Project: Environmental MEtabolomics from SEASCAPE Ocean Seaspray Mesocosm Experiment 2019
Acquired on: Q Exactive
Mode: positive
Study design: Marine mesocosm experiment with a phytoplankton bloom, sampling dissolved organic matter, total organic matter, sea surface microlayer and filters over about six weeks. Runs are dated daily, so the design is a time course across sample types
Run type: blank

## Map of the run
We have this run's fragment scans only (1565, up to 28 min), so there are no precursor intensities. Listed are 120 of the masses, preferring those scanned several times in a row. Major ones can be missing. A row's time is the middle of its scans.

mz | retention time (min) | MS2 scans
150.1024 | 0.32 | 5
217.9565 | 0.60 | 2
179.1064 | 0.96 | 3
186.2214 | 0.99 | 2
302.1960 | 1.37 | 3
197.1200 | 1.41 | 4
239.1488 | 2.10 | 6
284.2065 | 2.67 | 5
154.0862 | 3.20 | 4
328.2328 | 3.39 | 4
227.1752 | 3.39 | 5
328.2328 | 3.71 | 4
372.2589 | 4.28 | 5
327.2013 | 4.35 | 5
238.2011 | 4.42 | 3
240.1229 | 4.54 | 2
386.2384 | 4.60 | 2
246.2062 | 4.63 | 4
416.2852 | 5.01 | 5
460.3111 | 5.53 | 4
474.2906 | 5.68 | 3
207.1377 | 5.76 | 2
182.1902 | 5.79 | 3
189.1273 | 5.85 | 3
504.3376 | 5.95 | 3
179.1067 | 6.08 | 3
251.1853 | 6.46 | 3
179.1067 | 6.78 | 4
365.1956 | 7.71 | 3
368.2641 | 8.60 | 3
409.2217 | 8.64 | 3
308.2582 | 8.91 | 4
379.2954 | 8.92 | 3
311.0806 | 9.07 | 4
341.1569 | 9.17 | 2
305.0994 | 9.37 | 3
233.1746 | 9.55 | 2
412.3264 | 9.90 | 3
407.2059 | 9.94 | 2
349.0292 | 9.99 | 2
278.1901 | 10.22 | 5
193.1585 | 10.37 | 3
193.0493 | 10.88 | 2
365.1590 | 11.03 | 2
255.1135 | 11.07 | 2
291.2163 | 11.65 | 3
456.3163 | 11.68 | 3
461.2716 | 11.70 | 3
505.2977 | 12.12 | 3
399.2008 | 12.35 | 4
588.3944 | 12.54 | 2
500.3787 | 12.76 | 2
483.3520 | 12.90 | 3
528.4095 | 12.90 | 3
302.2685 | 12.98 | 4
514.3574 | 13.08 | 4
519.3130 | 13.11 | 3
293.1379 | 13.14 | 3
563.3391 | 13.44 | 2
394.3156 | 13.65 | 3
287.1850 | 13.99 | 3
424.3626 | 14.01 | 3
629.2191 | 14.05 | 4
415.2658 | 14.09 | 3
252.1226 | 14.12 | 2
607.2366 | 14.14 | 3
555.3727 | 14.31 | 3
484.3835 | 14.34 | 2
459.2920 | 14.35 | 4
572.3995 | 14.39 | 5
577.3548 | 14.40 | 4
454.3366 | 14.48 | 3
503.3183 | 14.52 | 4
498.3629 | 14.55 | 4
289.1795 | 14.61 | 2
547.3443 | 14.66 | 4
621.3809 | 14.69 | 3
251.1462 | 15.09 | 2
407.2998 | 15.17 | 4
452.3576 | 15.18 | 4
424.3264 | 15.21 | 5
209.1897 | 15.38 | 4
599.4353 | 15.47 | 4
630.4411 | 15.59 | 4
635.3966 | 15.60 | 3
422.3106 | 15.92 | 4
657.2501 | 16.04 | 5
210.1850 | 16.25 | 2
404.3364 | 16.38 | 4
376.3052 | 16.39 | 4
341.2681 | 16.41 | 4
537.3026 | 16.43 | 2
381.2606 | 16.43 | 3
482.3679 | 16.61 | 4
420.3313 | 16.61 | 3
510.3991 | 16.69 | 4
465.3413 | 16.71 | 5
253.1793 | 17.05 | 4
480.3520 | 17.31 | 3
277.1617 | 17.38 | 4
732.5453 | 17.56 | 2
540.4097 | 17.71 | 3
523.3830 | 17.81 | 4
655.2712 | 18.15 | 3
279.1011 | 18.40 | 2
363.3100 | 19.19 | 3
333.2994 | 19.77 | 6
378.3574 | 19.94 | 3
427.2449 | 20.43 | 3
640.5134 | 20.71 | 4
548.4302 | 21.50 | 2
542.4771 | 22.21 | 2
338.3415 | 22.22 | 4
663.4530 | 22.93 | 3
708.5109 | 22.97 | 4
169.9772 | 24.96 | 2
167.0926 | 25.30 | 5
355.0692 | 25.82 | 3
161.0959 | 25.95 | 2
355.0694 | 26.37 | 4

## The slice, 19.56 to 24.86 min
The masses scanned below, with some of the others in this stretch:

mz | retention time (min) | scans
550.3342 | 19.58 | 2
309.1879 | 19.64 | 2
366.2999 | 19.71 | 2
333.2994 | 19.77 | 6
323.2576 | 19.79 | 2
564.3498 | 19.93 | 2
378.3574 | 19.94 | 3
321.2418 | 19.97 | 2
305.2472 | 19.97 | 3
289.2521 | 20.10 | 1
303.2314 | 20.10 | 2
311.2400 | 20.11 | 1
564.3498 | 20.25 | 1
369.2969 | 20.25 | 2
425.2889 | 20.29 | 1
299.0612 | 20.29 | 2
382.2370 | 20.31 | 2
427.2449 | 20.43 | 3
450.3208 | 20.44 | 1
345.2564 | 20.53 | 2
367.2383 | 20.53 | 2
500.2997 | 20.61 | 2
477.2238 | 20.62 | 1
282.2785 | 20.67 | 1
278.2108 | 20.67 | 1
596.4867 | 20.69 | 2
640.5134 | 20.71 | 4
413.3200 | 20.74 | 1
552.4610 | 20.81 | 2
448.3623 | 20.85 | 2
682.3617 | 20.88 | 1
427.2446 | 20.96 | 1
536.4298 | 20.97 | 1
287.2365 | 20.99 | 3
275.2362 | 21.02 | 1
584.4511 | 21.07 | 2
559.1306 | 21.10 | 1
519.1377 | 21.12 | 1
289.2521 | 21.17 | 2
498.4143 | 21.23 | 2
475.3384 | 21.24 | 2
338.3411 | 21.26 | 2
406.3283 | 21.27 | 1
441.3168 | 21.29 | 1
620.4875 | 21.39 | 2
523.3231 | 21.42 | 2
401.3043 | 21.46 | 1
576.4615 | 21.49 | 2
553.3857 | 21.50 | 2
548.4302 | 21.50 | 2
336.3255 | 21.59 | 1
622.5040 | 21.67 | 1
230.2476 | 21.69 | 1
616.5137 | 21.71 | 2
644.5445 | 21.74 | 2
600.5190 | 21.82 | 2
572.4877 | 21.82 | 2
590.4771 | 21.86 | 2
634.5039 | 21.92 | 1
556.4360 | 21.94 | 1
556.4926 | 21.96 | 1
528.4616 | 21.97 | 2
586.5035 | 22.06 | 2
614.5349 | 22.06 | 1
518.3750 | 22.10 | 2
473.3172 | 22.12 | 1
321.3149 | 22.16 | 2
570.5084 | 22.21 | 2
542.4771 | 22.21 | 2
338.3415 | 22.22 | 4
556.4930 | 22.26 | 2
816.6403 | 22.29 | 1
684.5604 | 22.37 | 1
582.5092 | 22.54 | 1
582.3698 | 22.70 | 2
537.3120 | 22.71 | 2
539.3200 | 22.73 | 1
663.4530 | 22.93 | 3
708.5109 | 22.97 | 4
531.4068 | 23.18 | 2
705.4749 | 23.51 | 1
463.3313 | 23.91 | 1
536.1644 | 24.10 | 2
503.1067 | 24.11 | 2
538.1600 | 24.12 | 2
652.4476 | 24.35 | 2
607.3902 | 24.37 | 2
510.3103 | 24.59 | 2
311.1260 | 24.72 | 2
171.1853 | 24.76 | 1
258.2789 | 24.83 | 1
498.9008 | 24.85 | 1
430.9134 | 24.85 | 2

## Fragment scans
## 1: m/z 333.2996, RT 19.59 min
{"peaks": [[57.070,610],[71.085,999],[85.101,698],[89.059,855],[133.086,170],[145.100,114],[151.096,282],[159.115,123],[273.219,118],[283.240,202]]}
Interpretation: Tentatively 2-[2-(2-tridecoxyethoxy)ethoxy]ethanol, CCCCCCCCCCCCCOCCOCCOCCO or a related isomer (C19H40O4, [M+H]+). Estimated probability 0.51. Likely class: Organooxygen compounds.
Structure candidates for C19H40O4 [M+H]+, most likely first:
  37% 2-[2-(2-tridecoxyethoxy)ethoxy]ethanol, CCCCCCCCCCCCCOCCOCCOCCO
  63% not listed
Assigned peaks:
  m/z 151.096 C6H15O4+
  m/z 85.101 C6H13+
  m/z 71.085 C5H11+
  m/z 57.070 C4H9+

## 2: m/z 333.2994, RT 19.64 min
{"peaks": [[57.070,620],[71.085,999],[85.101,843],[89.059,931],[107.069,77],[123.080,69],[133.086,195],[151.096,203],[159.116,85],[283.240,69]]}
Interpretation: Tentatively 2-[2-(2-tridecoxyethoxy)ethoxy]ethanol, CCCCCCCCCCCCCOCCOCCOCCO or a related isomer (C19H40O4, [M+H]+). Estimated probability 0.62.
Assigned peaks:
  m/z 151.096 C6H15O4+
  m/z 123.080 C8H11O+
  m/z 107.069 C4H11O3+
  m/z 85.101 C6H13+
  m/z 71.085 C5H11+
  m/z 57.070 C4H9+

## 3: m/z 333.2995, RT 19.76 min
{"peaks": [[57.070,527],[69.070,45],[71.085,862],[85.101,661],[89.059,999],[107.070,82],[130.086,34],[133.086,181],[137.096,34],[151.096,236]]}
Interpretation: Tentatively 2-[2-(2-tridecoxyethoxy)ethoxy]ethanol, CCCCCCCCCCCCCOCCOCCOCCO or a related isomer (C19H40O4, [M+H]+). Estimated probability 0.63.
Assigned peaks:
  m/z 151.096 C6H15O4+
  m/z 107.070 C4H11O3+
  m/z 85.101 C6H13+
  m/z 71.085 C5H11+
  m/z 69.070 C5H9+
  m/z 57.070 C4H9+

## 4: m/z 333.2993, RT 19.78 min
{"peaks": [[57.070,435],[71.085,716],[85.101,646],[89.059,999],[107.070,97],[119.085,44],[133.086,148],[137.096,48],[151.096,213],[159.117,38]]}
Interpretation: Tentatively 2-[2-(2-tridecoxyethoxy)ethoxy]ethanol, CCCCCCCCCCCCCOCCOCCOCCO or a related isomer (C19H40O4, [M+H]+). Estimated probability 0.63. Likely class: Organooxygen compounds.
Assigned peaks:
  m/z 151.096 C6H15O4+
  m/z 137.096 C9H13O+
  m/z 119.085 C9H11+
  m/z 107.070 C4H11O3+
  m/z 85.101 C6H13+
  m/z 71.085 C5H11+
  m/z 57.070 C4H9+

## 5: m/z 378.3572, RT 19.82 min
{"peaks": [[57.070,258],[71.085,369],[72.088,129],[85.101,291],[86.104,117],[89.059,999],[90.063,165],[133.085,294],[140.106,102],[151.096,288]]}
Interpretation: Tentatively 2-[2-(2-pentadecoxyethoxy)ethoxy]ethanol, CCCCCCCCCCCCCCCOCCOCCOCCO or a related isomer (C21H44O4, [M+NH4]+). Estimated probability 0.50.
Assigned peaks:
  m/z 151.096 C6H15O4+
  m/z 85.101 C6H13+
  m/z 71.085 C5H11+
  m/z 57.070 C4H9+

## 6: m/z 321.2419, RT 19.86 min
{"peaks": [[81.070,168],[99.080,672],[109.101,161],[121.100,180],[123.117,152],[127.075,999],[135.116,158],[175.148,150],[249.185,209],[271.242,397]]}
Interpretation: C20H33O3+; most likely C20H32O3 as [M+H]+. No structure assigned. Estimated probability 0.75.
Assigned peaks:
  m/z 175.148 C13H19+
  m/z 135.116 C10H15+
  m/z 127.075 C7H11O2+
  m/z 123.117 C9H15+
  m/z 121.100 C9H13+
  m/z 109.101 C8H13+
  m/z 99.080 C6H11O+
  m/z 81.070 C6H9+

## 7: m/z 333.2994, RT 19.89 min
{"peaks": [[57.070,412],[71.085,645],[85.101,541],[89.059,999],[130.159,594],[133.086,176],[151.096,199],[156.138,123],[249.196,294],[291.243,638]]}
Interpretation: Tentatively 2-[2-(2-tridecoxyethoxy)ethoxy]ethanol, CCCCCCCCCCCCCOCCOCCOCCO or a related isomer (C19H40O4, [M+H]+). Estimated probability 0.51. Likely class: Organooxygen compounds.
Structure candidates for C19H40O4 [M+H]+, most likely first:
  26% 2-[2-(2-tridecoxyethoxy)ethoxy]ethanol, CCCCCCCCCCCCCOCCOCCOCCO
  12% 2-[2-[2-(11-methyldodecoxy)ethoxy]ethoxy]ethanol, CC(C)CCCCCCCCCCOCCOCCOCCO
  62% not listed
Assigned peaks:
  m/z 151.096 C6H15O4+
  m/z 85.101 C6H13+
  m/z 71.085 C5H11+
  m/z 57.070 C4H9+

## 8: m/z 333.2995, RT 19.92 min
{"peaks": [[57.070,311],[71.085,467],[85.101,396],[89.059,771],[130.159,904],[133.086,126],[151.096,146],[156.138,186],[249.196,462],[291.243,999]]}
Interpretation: Ion formula C19H41O4+; adduct and structure open.

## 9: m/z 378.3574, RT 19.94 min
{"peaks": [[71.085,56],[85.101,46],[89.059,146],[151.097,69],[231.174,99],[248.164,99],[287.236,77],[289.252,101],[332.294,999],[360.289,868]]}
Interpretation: C21H48NO4+; most likely C21H44O4 as [M+NH4]+. No structure assigned.

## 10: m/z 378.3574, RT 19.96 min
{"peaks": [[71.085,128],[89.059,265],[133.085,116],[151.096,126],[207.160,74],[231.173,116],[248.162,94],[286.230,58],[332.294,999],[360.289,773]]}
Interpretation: C21H48NO4+; most likely C21H44O4 as [M+NH4]+. No structure assigned.

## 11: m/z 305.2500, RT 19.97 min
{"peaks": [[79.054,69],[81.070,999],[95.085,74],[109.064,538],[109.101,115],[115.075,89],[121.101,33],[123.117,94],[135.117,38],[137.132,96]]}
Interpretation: Low-mass fragments fit 95.085 C7H11+, 81.070 C6H9+, 79.054 C6H7+. Formula candidates: C17H37O2S+ 0.13. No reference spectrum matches.

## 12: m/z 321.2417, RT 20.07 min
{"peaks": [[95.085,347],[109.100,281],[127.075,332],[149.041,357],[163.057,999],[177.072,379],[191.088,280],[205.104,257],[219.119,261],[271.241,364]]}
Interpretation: Ion formula probably C20H33O3+. This scan alone may not settle the call.

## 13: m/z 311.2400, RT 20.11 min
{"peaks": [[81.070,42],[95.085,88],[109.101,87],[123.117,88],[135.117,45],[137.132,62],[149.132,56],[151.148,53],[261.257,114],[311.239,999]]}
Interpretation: Low-mass fragments fit 151.148 C11H19+, 149.132 C11H17+, 137.132 C10H17+, 135.117 C10H15+, 123.117 C9H15+, 109.101 C8H13+, 95.085 C7H11+, 81.070 C6H9+. Formula candidates: C19H35OS+ 0.38. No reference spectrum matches.

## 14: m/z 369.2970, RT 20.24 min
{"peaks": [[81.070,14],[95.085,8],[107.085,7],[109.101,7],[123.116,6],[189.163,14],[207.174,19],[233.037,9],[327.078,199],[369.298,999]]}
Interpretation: Ion formula C20H42NaO4+; adduct and structure open. Another ion of the same compound would help confirm this.

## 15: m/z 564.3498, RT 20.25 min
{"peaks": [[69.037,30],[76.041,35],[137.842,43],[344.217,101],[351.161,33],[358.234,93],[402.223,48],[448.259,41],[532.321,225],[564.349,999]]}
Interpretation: Ion formula C29H51NNaO8+; adduct and structure open. This scan alone may not settle the call.

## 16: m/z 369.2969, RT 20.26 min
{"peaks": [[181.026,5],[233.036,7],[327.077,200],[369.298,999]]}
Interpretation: Ion formula C20H42NaO4+; adduct and structure open. Another ion of the same compound would help confirm this.

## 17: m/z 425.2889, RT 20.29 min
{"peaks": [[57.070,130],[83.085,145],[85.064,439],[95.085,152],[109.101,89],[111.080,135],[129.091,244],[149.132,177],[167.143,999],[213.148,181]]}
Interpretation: Ion formula probably C24H41O6+. Estimated probability 0.88.
Assigned peaks:
  m/z 213.148 C12H21O3+
  m/z 167.143 C11H19O+
  m/z 149.132 C11H17+
  m/z 129.091 C7H13O2+
  m/z 111.080 C7H11O+
  m/z 109.101 C8H13+
  m/z 95.085 C7H11+
  m/z 85.064 C5H9O+
  m/z 83.085 C6H11+
  m/z 57.070 C4H9+

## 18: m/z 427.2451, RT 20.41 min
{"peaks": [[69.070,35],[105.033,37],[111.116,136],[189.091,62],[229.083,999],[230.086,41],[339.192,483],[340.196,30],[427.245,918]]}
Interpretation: C24H36NaO5+; most likely C24H36O5 as [M+Na]+. No structure assigned. Estimated probability 0.84. Likely class: Benzene and substituted derivatives. This scan alone may not settle the call.
Structure candidates for C24H36O5 [M+Na]+, most likely first:
  7% CCCCC(CC)COC(=O)c1ccccc1C(=O)OCC(CC)CCC(C)=O (in silico)
  4% 2-O-octanoyl 1-O-octyl benzene-1,2-dicarboxylate, CCCCCCCCOC(=O)c1ccccc1C(=O)OC(=O)CCCCCCC
  89% not listed
Assigned peaks:
  m/z 427.245 precursor
  m/z 339.192 C20H28NaO3+ (loss of C4H8O2)
  m/z 229.083 C12H14NaO3+
  m/z 189.091 C12H13O2+
  m/z 111.116 C8H15+

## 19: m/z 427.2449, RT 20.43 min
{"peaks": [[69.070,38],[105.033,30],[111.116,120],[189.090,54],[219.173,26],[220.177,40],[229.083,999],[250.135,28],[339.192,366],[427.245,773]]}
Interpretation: C24H36NaO5+; most likely C24H36O5 as [M+Na]+. No structure assigned. Estimated probability 0.89. Likely class: Benzene and substituted derivatives. This scan alone may not settle the call.
Structure candidates for C24H36O5 [M+Na]+, most likely first:
  7% CCCCC(CC)COC(=O)c1ccccc1C(=O)OCC(CC)CCC(C)=O (in silico)
  4% 2-O-octanoyl 1-O-octyl benzene-1,2-dicarboxylate, CCCCCCCCOC(=O)c1ccccc1C(=O)OC(=O)CCCCCCC
  89% not listed
Assigned peaks:
  m/z 427.245 precursor
  m/z 339.192 C20H28NaO3+ (loss of C4H8O2)
  m/z 229.083 C12H14NaO3+
  m/z 189.090 C12H13O2+
  m/z 111.116 C8H15+

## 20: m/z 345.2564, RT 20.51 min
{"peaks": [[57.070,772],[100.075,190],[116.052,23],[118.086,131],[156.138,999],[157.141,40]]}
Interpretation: Low-mass fragments fit 156.138 C9H18NO+, 118.086 C5H12NO2+, 100.075 C5H10NO+, 57.070 C4H9+. Formula candidates: C18H37N2O2S+ 0.22. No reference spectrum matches.

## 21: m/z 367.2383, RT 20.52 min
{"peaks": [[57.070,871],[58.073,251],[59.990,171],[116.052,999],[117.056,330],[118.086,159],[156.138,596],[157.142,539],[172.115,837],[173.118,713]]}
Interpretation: Low-mass fragments fit 156.138 C9H18NO+, 118.086 C5H12NO2+, 57.070 C4H9+. Formula: undetermined. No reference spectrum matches.

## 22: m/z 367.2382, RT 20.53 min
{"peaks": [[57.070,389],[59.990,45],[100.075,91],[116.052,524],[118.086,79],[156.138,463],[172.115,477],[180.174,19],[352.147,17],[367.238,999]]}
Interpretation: Low-mass fragments fit 156.138 C9H18NO+, 118.086 C5H12NO2+, 100.075 C5H10NO+, 57.070 C4H9+. Formula: undetermined. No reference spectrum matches.

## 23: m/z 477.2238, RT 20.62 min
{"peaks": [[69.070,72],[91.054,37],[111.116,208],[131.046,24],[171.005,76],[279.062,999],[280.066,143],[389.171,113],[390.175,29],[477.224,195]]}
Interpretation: Tentatively CC(C)C(=O)OCC(C)(C)C(OC(=O)c1ccccc1C(=O)OCc1ccccc1)C(C)C or a related isomer (C27H34O6, [M+Na]+). Estimated probability 0.56.
Assigned peaks:
  m/z 477.224 precursor
  m/z 389.171 C23H26NaO4+ (loss of C4H8O2)
  m/z 279.062 C15H12NaO4+
  m/z 111.116 C8H15+
  m/z 69.070 C5H9+

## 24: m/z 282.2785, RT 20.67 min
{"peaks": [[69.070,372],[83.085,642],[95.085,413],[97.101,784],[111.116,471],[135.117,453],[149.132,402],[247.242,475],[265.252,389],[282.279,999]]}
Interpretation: A weak lead: FA 18:1 amide, C18H35NO, [M+H]+. Estimated probability 0.51.
Assigned peaks:
  m/z 282.279 precursor
  m/z 265.252 C18H33O+ (loss of NH3)
  m/z 247.242 C18H31+ (loss of H2O + NH3)
  m/z 149.132 C11H17+
  m/z 135.117 C10H15+
  m/z 111.116 C8H15+
  m/z 97.101 C7H13+
  m/z 95.085 C7H11+
  m/z 83.085 C6H11+
  m/z 69.070 C5H9+

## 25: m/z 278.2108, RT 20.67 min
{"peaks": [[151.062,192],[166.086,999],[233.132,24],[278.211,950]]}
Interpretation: Likely 2-Ethylhexyl 4-(dimethylamino)benzoate, CCCCC(CC)COC(=O)c1ccc(N(C)C)cc1 (C17H27NO2, [M+H]+). Estimated probability 0.80.
Structure candidates for C17H27NO2 [M+H]+, most likely first:
  80% 2-Ethylhexyl 4-(dimethylamino)benzoate, CCCCC(CC)COC(=O)c1ccc(N(C)C)cc1
  11% octyl 4-(dimethylamino)benzoate, CCCCCCCCOC(=O)c1ccc(N(C)C)cc1
  9% not listed
Assigned peaks:
  m/z 278.211 precursor
  m/z 166.086 C9H12NO2+ (piece *OC(=O)c1ccc(N(C)C)cc1)
  m/z 151.062 C8H9NO2+•

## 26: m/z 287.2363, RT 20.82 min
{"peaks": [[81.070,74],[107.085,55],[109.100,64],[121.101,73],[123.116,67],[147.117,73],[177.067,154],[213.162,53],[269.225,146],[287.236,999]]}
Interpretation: Ion formula C20H31O+; adduct and structure open. Estimated probability 1.00.
Assigned peaks:
  m/z 287.236 precursor
  m/z 269.225 C20H29+ (loss of H2O)
  m/z 213.162 C16H21+ (loss of C4H10O)
  m/z 147.117 C11H15+
  m/z 123.116 C9H15+
  m/z 121.101 C9H13+
  m/z 109.100 C8H13+
  m/z 107.085 C8H11+
  m/z 81.070 C6H9+

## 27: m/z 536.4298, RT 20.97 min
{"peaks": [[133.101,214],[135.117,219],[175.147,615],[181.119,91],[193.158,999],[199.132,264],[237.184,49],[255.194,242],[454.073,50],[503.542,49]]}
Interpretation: Ion formula probably C32H58NO5+. Estimated probability 0.80.
Assigned peaks:
  m/z 255.194 C15H27O3+
  m/z 237.184 C15H25O2+
  m/z 199.132 C11H19O3+
  m/z 193.158 C13H21O+
  m/z 175.147 C13H19+
  m/z 135.117 C10H15+
  m/z 133.101 C10H13+

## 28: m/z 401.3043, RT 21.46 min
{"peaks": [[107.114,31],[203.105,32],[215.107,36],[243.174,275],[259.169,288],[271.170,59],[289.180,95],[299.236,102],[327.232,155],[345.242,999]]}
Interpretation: C26H41O3+; most likely C26H40O3 as [M+H]+. No structure assigned. Estimated probability 0.86.
Assigned peaks:
  m/z 345.242 C22H33O3+ (loss of C4H8)
  m/z 327.232 C22H31O2+ (loss of C4H10O)
  m/z 299.236 C21H31O+
  m/z 271.170 C18H23O2+
  m/z 259.169 C17H23O2+
  m/z 243.174 C17H23O+

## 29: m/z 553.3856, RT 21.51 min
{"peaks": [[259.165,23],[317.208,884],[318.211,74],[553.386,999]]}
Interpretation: Ion formula C33H54NaO5+; adduct and structure open. Another ion of the same compound would help confirm this. Estimated probability 0.95.
Assigned peaks:
  m/z 553.386 precursor
  m/z 317.208 C18H30NaO3+

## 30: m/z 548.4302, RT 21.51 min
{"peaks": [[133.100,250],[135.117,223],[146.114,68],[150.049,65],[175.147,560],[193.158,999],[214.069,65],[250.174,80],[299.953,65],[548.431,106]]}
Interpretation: Ion formula C33H58NO5+; adduct and structure open. Estimated probability 0.97.
Assigned peaks:
  m/z 548.431 precursor
  m/z 193.158 C13H21O+
  m/z 175.147 C13H19+
  m/z 135.117 C10H15+
  m/z 133.100 C10H13+

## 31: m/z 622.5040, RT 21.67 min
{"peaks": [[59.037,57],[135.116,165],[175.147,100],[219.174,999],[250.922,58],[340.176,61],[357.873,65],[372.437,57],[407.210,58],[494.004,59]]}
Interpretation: Ion formula probably C37H68NO6+.
Assigned peaks:
  m/z 340.176 C17H26NO6+
  m/z 219.174 C15H23O+
  m/z 135.116 C10H15+

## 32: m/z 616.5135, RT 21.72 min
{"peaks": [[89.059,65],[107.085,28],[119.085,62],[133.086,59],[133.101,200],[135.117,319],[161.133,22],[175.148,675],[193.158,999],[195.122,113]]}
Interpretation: Level 4: C35H70NO7+.
Assigned peaks:
  m/z 195.122 C8H19O5+
  m/z 193.158 C13H21O+
  m/z 175.148 C13H19+
  m/z 135.117 C10H15+
  m/z 133.101 C10H13+
  m/z 119.085 C9H11+

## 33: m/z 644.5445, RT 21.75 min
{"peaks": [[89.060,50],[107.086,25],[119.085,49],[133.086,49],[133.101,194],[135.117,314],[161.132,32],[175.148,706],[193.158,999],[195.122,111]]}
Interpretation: Formula only (level 4): ion C37H74NO7+; adduct uncertain.
Assigned peaks:
  m/z 195.122 C8H19O5+
  m/z 193.158 C13H21O+
  m/z 175.148 C13H19+
  m/z 135.117 C10H15+
  m/z 133.101 C10H13+
  m/z 119.085 C9H11+

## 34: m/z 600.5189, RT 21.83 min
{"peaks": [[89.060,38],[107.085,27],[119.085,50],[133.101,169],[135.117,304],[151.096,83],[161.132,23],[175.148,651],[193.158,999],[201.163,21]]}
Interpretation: Ion C35H70NO6+; neutral C35H66O6, RDBE 3; structure open.
Assigned peaks:
  m/z 193.158 C13H21O+
  m/z 175.148 C13H19+
  m/z 151.096 C6H15O4+
  m/z 135.117 C10H15+
  m/z 133.101 C10H13+
  m/z 119.085 C9H11+

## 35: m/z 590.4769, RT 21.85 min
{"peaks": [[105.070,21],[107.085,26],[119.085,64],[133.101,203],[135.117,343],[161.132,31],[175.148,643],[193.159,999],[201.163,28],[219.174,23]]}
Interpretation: Best formula C36H60O5 as [M+NH4]+; not identified further.
Assigned peaks:
  m/z 193.159 C13H21O+
  m/z 175.148 C13H19+
  m/z 135.117 C10H15+
  m/z 133.101 C10H13+
  m/z 119.085 C9H11+

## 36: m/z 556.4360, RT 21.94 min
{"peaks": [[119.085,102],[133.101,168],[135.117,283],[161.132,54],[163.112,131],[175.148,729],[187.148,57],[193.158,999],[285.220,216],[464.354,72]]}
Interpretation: Ion formula C35H58NO4+; adduct and structure open. Estimated probability 0.95.
Assigned peaks:
  m/z 285.220 C20H29O+
  m/z 193.158 C13H21O+
  m/z 187.148 C14H19+
  m/z 175.148 C13H19+
  m/z 163.112 C11H15O+
  m/z 161.132 C12H17+
  m/z 135.117 C10H15+
  m/z 133.101 C10H13+
  m/z 119.085 C9H11+

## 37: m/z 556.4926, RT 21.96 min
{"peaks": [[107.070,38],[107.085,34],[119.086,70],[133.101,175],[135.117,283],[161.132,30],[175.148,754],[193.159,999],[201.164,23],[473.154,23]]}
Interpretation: Formula C33H62O5 ([M+NH4]+), rings plus double bonds: 3. No structure assigned.
Assigned peaks:
  m/z 193.159 C13H21O+
  m/z 175.148 C13H19+
  m/z 135.117 C10H15+
  m/z 133.101 C10H13+
  m/z 119.086 C9H11+

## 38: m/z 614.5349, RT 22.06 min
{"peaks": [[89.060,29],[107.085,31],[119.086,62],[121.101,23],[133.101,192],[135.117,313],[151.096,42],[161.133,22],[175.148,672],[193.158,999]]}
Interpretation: Ion formula probably C36H72NO6+. Estimated probability 0.58.
Assigned peaks:
  m/z 193.158 C13H21O+
  m/z 175.148 C13H19+
  m/z 151.096 C6H15O4+
  m/z 135.117 C10H15+
  m/z 133.101 C10H13+
  m/z 119.086 C9H11+

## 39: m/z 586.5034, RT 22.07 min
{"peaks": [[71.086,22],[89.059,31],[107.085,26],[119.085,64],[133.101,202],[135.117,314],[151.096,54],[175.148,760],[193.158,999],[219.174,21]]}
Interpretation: Ion formula probably C34H68NO6+. Estimated probability 0.51.
Assigned peaks:
  m/z 193.158 C13H21O+
  m/z 175.148 C13H19+
  m/z 151.096 C6H15O4+
  m/z 135.117 C10H15+
  m/z 133.101 C10H13+
  m/z 119.085 C9H11+

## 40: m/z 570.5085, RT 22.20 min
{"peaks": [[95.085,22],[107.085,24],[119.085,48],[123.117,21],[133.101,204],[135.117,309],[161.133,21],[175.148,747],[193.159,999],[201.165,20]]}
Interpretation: C34H68NO5+ fits the precursor's mass; [M+NH4]+ of C34H64O5. Structure not assigned.
Assigned peaks:
  m/z 193.159 C13H21O+
  m/z 175.148 C13H19+
  m/z 135.117 C10H15+
  m/z 133.101 C10H13+
  m/z 119.085 C9H11+

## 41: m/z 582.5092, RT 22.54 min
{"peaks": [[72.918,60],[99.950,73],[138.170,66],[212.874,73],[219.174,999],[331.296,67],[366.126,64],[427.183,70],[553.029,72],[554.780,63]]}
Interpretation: Ion formula probably C35H68NO5+. This scan alone may not settle the call. Estimated probability 0.89.
Assigned peaks:
  m/z 219.174 C15H23O+

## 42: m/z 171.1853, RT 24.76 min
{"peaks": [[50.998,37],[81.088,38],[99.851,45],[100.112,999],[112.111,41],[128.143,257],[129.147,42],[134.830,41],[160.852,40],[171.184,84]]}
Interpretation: C10H23N2+; most likely C10H22N2 as [M+H]+. No structure assigned. Estimated probability 0.92.
Assigned peaks:
  m/z 171.184 precursor
  m/z 128.143 C8H18N+ (loss of C2H5N)
  m/z 112.111 C7H14N+ (loss of C3H9N)
  m/z 100.112 C6H14N+ (loss of C4H9N)

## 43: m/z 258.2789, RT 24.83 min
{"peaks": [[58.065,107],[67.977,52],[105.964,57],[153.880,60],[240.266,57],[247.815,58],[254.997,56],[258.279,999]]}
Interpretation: Ion formula C16H36NO+; adduct and structure open.

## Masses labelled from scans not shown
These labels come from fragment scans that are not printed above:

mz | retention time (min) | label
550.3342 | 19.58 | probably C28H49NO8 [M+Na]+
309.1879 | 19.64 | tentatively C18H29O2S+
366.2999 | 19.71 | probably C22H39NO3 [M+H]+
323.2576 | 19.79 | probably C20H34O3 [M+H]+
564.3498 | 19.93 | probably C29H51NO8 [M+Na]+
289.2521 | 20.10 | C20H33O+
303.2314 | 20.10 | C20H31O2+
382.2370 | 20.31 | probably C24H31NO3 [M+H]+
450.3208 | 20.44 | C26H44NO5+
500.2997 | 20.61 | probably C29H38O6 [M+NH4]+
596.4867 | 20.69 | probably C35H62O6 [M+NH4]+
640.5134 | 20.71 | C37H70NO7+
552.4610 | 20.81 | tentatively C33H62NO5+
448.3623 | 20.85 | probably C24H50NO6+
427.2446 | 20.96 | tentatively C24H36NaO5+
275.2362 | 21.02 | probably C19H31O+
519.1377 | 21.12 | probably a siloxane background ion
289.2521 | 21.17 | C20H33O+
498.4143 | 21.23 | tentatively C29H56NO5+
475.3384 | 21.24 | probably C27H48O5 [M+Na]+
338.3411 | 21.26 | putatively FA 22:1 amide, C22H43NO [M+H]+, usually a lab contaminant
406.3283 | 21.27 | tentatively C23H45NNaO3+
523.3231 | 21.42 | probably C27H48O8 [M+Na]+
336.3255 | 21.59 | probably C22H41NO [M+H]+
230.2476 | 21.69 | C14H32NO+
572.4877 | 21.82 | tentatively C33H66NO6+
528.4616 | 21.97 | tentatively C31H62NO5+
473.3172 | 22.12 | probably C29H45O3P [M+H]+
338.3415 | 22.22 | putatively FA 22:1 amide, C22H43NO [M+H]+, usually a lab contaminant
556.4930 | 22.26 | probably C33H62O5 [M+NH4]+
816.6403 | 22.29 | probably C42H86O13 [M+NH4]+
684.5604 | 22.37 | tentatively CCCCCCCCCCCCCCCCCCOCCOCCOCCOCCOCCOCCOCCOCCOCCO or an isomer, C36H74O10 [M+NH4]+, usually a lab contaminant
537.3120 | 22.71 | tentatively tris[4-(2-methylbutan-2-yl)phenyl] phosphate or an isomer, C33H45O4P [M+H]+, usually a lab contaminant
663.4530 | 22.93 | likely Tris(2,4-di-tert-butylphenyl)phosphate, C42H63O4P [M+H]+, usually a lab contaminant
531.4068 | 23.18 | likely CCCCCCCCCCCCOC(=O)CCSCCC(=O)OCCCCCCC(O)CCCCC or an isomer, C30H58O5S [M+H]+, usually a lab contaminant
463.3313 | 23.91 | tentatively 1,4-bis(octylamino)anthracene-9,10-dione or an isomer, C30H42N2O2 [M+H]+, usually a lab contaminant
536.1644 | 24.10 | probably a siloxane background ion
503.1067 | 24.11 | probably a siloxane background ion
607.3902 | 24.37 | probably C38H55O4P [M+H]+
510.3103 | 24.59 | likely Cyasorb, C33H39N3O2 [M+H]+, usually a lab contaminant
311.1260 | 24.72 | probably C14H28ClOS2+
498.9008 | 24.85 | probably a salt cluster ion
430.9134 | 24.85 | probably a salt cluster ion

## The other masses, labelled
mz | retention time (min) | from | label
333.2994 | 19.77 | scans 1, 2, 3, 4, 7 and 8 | tentatively 2-[2-(2-tridecoxyethoxy)ethoxy]ethanol or an isomer, C19H40O4 [M+H]+, usually a lab contaminant
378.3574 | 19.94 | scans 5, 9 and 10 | tentatively 2-[2-(2-pentadecoxyethoxy)ethoxy]ethanol or an isomer, C21H44O4 [M+NH4]+, usually a lab contaminant
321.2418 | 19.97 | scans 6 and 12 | probably C20H32O3 [M+H]+
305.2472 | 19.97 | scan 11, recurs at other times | unknown (perhaps background, or a peak's tail)
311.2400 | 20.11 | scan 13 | unknown
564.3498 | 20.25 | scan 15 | probably C29H51NNaO8+
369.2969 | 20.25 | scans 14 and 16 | probably C20H42NaO4+
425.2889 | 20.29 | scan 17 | tentatively C24H41O6+
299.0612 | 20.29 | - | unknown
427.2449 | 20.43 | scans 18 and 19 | probably C24H36O5 [M+Na]+
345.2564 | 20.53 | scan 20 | unknown
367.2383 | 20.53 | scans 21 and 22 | unknown
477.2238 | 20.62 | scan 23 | tentatively CC(C)C(=O)OCC(C)(C)C(OC(=O)c1ccccc1C(=O)OCc1ccccc1)C(C)C or an isomer, C27H34O6 [M+Na]+, usually a lab contaminant
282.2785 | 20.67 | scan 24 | tentatively FA 18:1 amide, C18H35NO [M+H]+, usually a lab contaminant
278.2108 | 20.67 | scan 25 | likely 2-Ethylhexyl 4-(dimethylamino)benzoate, C17H27NO2 [M+H]+
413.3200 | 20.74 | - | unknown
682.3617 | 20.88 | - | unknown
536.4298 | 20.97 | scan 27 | tentatively C32H58NO5+
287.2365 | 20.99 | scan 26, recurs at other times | C20H31O+ (perhaps background, or a peak's tail)
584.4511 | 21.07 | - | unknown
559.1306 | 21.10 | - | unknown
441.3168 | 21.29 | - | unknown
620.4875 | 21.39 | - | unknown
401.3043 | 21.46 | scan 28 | probably C26H40O3 [M+H]+
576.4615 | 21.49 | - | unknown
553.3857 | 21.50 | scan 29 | probably C33H54NaO5+
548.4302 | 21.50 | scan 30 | C33H58NO5+
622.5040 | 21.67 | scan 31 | tentatively C37H68NO6+
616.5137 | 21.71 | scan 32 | C35H70NO7+
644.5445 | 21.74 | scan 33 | C37H74NO7+
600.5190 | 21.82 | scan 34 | C35H70NO6+
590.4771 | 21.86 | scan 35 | probably C36H60O5 [M+NH4]+
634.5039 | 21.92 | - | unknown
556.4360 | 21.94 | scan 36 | C35H58NO4+
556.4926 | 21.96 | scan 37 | probably C33H62O5 [M+NH4]+
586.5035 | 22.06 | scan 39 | tentatively C34H68NO6+
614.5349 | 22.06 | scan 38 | tentatively C36H72NO6+
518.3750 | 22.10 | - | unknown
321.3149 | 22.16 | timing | probably [M+H-NH3]+ of the molecule that gives 338.3415 (putatively FA 22:1 amide), usually a lab contaminant
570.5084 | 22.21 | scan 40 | probably C34H64O5 [M+NH4]+
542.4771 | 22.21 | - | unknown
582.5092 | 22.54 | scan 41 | tentatively C35H68NO5+
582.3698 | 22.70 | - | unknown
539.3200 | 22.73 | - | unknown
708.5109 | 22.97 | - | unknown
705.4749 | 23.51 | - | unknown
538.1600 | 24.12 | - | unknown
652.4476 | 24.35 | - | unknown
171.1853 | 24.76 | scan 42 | probably C10H22N2 [M+H]+
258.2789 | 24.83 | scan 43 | probably C16H36NO+

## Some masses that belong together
- At 22.22 min, 2 masses probably come from one molecule, putatively FA 22:1 amide (C22H43NO), usually a lab contaminant: 338.3415 [M+H]+ and 321.3149 [M+H-NH3]+.